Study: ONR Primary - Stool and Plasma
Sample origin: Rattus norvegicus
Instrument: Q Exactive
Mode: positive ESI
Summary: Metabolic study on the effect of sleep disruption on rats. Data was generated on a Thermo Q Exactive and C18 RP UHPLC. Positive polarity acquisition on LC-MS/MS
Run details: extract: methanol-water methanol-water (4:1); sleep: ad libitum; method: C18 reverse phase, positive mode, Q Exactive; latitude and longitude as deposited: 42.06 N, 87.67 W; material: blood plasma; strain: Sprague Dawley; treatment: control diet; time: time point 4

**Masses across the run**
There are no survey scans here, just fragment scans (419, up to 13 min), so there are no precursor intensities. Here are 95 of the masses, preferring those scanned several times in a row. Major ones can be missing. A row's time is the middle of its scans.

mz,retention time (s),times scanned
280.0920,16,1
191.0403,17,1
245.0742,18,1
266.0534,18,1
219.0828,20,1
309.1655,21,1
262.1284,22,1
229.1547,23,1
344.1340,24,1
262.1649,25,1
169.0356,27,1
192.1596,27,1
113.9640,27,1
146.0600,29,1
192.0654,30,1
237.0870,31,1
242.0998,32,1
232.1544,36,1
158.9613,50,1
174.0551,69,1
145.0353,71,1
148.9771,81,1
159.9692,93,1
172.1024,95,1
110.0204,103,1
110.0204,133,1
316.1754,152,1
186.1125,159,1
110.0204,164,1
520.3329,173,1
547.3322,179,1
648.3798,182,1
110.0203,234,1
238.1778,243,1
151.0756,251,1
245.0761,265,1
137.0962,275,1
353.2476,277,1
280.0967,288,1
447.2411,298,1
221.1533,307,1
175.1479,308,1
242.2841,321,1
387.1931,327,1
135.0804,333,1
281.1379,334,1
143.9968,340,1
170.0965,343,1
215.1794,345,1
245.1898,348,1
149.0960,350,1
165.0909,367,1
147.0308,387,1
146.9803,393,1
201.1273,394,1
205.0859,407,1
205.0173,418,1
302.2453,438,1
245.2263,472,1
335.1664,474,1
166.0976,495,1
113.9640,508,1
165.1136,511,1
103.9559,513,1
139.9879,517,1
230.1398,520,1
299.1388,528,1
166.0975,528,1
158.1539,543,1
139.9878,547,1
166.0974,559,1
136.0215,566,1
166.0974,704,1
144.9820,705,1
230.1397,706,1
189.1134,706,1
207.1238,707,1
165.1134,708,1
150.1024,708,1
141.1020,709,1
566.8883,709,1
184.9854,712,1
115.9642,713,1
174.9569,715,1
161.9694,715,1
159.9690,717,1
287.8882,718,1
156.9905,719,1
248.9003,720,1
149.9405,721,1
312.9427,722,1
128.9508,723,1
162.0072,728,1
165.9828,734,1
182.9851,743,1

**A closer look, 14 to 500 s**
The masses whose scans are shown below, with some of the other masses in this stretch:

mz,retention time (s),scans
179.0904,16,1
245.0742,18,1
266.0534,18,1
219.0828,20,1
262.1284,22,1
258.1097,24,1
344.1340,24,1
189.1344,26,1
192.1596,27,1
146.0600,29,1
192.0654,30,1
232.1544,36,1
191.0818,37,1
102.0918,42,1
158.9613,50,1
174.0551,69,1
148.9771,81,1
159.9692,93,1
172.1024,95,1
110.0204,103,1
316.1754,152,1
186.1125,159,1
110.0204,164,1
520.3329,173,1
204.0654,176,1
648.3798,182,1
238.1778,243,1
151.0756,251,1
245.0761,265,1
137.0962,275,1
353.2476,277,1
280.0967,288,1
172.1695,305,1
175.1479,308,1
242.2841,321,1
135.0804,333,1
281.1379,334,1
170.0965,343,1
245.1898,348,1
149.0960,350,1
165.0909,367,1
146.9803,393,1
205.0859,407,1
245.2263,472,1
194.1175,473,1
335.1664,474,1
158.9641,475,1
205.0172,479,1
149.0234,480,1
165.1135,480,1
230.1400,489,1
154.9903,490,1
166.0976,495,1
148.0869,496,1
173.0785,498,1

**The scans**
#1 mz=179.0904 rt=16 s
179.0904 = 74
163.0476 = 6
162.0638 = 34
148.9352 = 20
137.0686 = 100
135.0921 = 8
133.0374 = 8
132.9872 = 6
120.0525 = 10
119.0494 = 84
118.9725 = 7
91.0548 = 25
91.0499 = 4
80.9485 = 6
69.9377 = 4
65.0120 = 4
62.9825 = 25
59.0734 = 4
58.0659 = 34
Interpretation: Ion formula C6H12N4NaO+; adduct and structure open. Another ion of the same compound would help confirm this.
Assigned peaks: 179.0904 precursor; 162.0638 C6H9N3NaO+ (NH3 lost); 137.0686 C5H10N2NaO+ (CH2N2 lost); 133.0374 C5H6N2NaO+ (CH6N2 lost); 58.0659 C3H8N+ (C3H4N3NaO lost)

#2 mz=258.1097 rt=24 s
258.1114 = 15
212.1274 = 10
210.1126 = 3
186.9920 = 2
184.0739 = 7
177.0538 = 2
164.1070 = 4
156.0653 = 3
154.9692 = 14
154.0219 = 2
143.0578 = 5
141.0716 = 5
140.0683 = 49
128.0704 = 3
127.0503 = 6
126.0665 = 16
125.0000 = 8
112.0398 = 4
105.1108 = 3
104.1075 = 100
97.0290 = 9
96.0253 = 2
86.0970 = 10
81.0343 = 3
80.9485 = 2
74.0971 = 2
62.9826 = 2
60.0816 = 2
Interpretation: Ion formula C8H21NO6P+; adduct and structure open. Likely class: Glycerophospholipids.
Assigned peaks: 258.1114 precursor; 184.0739 C5H15NO4P+ (C3H6O2 lost); 125.0000 C2H6O4P+ (C6H15NO2 lost); 112.0398 C5H6NO2+; 104.1075 C5H14NO+ (C3H7O5P lost); 97.0290 C5H5O2+; 86.0970 C5H12N+ (C3H9O6P lost)

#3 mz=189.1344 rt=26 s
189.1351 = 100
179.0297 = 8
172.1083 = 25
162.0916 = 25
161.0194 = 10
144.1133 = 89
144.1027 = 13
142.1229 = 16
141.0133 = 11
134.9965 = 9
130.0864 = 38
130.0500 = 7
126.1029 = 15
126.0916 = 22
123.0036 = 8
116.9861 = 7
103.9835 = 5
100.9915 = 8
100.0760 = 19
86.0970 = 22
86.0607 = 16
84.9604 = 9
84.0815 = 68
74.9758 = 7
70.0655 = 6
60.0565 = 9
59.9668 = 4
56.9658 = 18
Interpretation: C7H16N4O2, [M+H]+: Homoarginine or an isomer (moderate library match). N=C(N)NCCCCC(N)C(=O)O.
Assigned peaks: 189.1351 precursor; 172.1083 C7H14N3O2+ (NH3 lost); 144.1133 C6H14N3O+ (CH3NO lost); 130.0864 C6H12NO2+ (CH5N3 lost); 126.1029 C6H12N3+ (CH5NO2 lost); 86.0970 C5H12N+ (C2H5N3O2 lost); 84.0815 C5H10N+ (C2H7N3O2 lost)

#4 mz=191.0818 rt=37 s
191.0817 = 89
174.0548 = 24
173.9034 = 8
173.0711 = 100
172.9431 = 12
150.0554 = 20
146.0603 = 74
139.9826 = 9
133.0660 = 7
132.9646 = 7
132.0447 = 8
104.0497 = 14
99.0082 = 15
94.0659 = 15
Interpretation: Ion formula C10H11N2O2+; adduct and structure open.
Structure candidates for C10H12N2O3 [M+H-H2O]+, most likely first: Kynurenine, Nc1ccccc1C(=O)CC(N)C(=O)O (17%); something else (83%)
Assigned peaks: 191.0817 precursor; 174.0548 C10H8NO2+ (NH3 lost); 173.0711 C10H9N2O+ (H2O lost); 150.0554 C8H8NO2+ (C2H3N lost); 146.0603 C9H8NO+ (CH3NO lost); 133.0660 C9H9O+ (CH2N2O lost); 132.0447 C8H6NO+ (C2H5NO lost); 104.0497 C7H6N+ (C3H5NO2 lost); 94.0659 C6H8N+ (C4H3NO2 lost)

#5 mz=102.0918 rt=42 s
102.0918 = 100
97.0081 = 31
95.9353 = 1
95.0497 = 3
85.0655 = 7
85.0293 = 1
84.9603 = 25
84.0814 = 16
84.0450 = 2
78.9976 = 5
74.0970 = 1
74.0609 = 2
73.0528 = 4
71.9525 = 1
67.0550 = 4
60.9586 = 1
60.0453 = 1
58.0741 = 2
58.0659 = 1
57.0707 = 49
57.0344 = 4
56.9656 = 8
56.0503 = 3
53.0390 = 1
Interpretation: Ion formula C5H12NO+; adduct and structure open.
Assigned peaks: 102.0918 precursor; 85.0655 C5H9O+ (NH3 lost); 84.0814 C5H10N+ (H2O lost); 67.0550 C5H7+ (H2O + NH3 lost); 57.0707 C4H9+ (CH3NO lost); 57.0344 C3H5O+ (C2H7N lost); 56.0503 C3H6N+ (C2H6O lost)

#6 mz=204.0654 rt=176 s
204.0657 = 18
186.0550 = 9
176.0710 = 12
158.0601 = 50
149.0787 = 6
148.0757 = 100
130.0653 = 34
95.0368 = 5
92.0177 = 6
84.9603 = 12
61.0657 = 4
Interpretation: Ion C11H10NO3+, likely [M+H]+ of C11H9NO3; structure open.
Structure candidates for C11H9NO3 [M+H]+, most likely first: Indole-3-pyrubate, O=C(O)C(=O)Cc1c[nH]c2ccccc12 (18%); something else (82%)
Assigned peaks: 204.0657 precursor; 186.0550 C11H8NO2+ (H2O lost); 176.0710 C10H10NO2+ (CO lost); 158.0601 C10H8NO+ (CH2O2 lost); 148.0757 C9H10NO+ (C2O2 lost); 130.0653 C9H8N+ (C2H2O3 lost)

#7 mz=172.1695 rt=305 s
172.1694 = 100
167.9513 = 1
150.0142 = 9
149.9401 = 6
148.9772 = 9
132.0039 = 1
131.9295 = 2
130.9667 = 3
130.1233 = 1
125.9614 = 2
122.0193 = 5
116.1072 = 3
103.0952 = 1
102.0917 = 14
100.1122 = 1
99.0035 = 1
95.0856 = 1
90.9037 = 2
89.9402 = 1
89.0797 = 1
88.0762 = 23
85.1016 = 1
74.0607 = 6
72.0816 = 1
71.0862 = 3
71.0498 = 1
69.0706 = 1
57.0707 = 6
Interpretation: Ion C10H22NO+, likely [M+H]+ of C10H21NO; structure open.
Structure candidates for C10H21NO [M+H]+, most likely first: Decanamide, CCCCCCCCCC(N)=O (48%); something else (52%)
Assigned peaks: 172.1694 precursor; 116.1072 C6H14NO+ (C4H8 lost); 102.0917 C5H12NO+ (C5H10 lost); 100.1122 C6H14N+ (C4H8O lost); 95.0856 C7H11+; 88.0762 C4H10NO+ (C6H12 lost); 85.1016 C6H13+ (C4H9NO lost); 74.0607 C3H8NO+ (C7H14 lost); 71.0862 C5H11+ (C5H11NO lost); 69.0706 C5H9+ (C5H13NO lost); 57.0707 C4H9+ (C6H13NO lost)

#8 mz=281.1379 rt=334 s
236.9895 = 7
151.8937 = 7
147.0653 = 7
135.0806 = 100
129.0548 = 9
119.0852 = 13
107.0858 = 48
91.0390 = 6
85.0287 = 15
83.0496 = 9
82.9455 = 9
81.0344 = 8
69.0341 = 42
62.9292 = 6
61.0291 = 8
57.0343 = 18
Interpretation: Ion formula C15H21O5+; adduct and structure open.
Structure candidates for C15H22O6 [M+H-H2O]+, most likely first: Cc1ccc(C2OC(CO)C(O)C(C(O)CO)O2)cc1C (27%); Cc1ccc(C2OCC(O)C(C(O)C(O)CO)O2)cc1C (9%); Cc1ccc(C2OCC(O)C(C(O)C(O)CO)O2)c(C)c1 (7%); something else (57%)
Assigned peaks: 147.0653 C6H11O4+ (C9H10O lost); 135.0806 C9H11O+ (C6H10O4 lost); 129.0548 C6H9O3+ (C9H12O2 lost); 119.0852 C9H11+ (C6H10O5 lost); 107.0858 C8H11+ (C7H10O5 lost); 91.0390 C3H7O3+ (C12H14O2 lost); 85.0287 C4H5O2+ (C11H16O3 lost); 83.0496 C5H7O+ (C10H14O4 lost); 81.0344 C5H5O+; 69.0341 C4H5O+; 61.0291 C2H5O2+; 57.0343 C3H5O+

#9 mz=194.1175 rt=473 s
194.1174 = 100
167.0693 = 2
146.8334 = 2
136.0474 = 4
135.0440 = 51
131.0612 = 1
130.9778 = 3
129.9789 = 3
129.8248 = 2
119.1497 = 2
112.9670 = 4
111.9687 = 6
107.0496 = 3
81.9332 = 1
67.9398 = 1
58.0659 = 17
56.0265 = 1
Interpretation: Ion formula C11H16NO2+; adduct and structure open. A better scan would help confirm this.
Structure candidates for C11H16NO2 [M]+, most likely first: (4-carboxyphenyl)methyl-trimethylazanium, C[N+](C)(C)Cc1ccc(C(=O)O)cc1 (47%); something else (53%)
Assigned peaks: 194.1174 precursor; 135.0440 C8H7O2+ (C3H9N lost); 107.0496 C7H7O+ (C4H9NO lost); 58.0659 C3H8N+ (C8H8O2 lost)

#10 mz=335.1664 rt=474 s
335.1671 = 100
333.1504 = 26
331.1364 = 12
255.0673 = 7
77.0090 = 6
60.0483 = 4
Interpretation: Reads as iron adduct ion (FeC18H31O2+). A better scan would help confirm this.

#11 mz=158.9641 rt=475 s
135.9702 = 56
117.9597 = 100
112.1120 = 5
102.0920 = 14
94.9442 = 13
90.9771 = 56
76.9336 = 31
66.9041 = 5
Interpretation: Reads as salt cluster ion.

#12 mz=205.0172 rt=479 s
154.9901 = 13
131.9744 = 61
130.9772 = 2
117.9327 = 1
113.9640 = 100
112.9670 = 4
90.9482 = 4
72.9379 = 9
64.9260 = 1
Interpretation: Reads as inorganic or metal-containing ion.

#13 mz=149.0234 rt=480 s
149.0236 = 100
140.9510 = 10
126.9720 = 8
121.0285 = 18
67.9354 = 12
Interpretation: Ion formula C8H5O3+; adduct and structure open.

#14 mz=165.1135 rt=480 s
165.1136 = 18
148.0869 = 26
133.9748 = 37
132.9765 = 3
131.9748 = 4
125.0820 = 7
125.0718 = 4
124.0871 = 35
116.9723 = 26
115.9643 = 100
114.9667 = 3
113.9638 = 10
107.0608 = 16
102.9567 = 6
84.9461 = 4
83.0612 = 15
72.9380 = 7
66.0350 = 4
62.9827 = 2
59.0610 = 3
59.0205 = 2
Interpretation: Tentative composition C8H13N4+. Much of the strong signal is not assigned to this ion.

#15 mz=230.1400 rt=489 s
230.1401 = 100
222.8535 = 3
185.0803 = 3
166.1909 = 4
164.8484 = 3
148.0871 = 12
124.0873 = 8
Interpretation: Ion formula C12H16N5+; adduct and structure open. A better scan would help confirm this.
Assigned peaks: 230.1401 precursor; 148.0871 C8H10N3+ (C4H6N2 lost); 124.0873 C6H10N3+ (C6H6N2 lost)

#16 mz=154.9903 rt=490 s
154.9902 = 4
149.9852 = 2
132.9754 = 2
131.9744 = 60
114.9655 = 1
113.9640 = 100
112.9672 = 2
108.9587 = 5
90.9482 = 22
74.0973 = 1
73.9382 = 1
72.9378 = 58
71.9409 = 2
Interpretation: Reads as inorganic or metal-containing ion.

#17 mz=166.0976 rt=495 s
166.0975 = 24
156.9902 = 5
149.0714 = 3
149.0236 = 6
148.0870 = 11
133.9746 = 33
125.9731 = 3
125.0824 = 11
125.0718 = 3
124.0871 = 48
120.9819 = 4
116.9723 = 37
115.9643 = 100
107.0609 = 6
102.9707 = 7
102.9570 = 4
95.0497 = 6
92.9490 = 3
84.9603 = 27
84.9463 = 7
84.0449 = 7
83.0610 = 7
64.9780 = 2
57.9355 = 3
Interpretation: Ion formula C8H12N3O+; adduct and structure open. A better scan would help confirm this. Much of the strong signal is not assigned to this ion.

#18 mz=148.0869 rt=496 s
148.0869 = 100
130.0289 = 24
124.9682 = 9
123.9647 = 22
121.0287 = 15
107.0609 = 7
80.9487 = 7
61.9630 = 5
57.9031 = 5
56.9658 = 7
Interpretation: Tentative composition C8H10N3+.

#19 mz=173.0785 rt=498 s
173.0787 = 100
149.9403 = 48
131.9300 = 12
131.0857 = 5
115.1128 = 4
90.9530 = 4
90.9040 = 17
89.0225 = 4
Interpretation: Tentative composition C6H14NaO4+.

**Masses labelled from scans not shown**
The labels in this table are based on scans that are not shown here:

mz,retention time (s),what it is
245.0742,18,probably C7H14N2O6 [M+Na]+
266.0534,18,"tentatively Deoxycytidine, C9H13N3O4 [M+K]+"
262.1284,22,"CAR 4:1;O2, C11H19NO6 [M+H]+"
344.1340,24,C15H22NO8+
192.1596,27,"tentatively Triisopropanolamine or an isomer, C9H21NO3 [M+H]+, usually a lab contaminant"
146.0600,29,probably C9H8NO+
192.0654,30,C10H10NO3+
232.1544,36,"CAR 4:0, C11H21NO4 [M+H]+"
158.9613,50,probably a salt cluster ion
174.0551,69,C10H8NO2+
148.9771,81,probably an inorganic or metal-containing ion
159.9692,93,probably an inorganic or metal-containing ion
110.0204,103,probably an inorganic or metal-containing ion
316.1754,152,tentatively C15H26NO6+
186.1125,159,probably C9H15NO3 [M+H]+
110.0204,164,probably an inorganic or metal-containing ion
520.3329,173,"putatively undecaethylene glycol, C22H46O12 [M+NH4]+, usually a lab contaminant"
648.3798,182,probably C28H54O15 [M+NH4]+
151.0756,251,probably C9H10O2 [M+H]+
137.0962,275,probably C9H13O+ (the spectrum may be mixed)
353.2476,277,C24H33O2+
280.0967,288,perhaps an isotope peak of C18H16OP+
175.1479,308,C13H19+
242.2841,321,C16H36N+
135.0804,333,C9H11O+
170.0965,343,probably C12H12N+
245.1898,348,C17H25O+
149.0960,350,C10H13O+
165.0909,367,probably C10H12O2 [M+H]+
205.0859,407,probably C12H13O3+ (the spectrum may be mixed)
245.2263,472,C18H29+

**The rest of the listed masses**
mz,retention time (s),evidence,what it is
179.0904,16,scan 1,probably C6H12N4NaO+
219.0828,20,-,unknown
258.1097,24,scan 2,C8H21NO6P+
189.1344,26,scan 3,"tentatively Homoarginine or an isomer, C7H16N4O2 [M+H]+"
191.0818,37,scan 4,C10H11N2O2+
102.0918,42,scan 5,C5H12NO+
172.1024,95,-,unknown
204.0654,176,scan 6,probably C11H9NO3 [M+H]+
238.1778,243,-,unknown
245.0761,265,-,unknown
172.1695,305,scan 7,probably C10H21NO [M+H]+
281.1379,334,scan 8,C15H21O5+
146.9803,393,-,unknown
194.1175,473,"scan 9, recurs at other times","probably C11H16NO2+ (perhaps background, or a peak's tail)"
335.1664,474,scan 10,probably an iron adduct ion
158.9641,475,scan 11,probably a salt cluster ion
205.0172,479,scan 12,probably an inorganic or metal-containing ion
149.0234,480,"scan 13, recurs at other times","probably C8H5O3+ (perhaps background, or a peak's tail)"
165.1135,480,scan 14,tentatively C8H13N4+ (the spectrum may be mixed)
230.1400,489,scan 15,probably C12H16N5+
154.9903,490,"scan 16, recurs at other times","probably an inorganic or metal-containing ion (perhaps background, or a peak's tail)"
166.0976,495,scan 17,probably C8H12N3O+ (the spectrum may be mixed)
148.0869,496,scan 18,tentatively C8H10N3+
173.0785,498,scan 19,tentatively C6H14NaO4+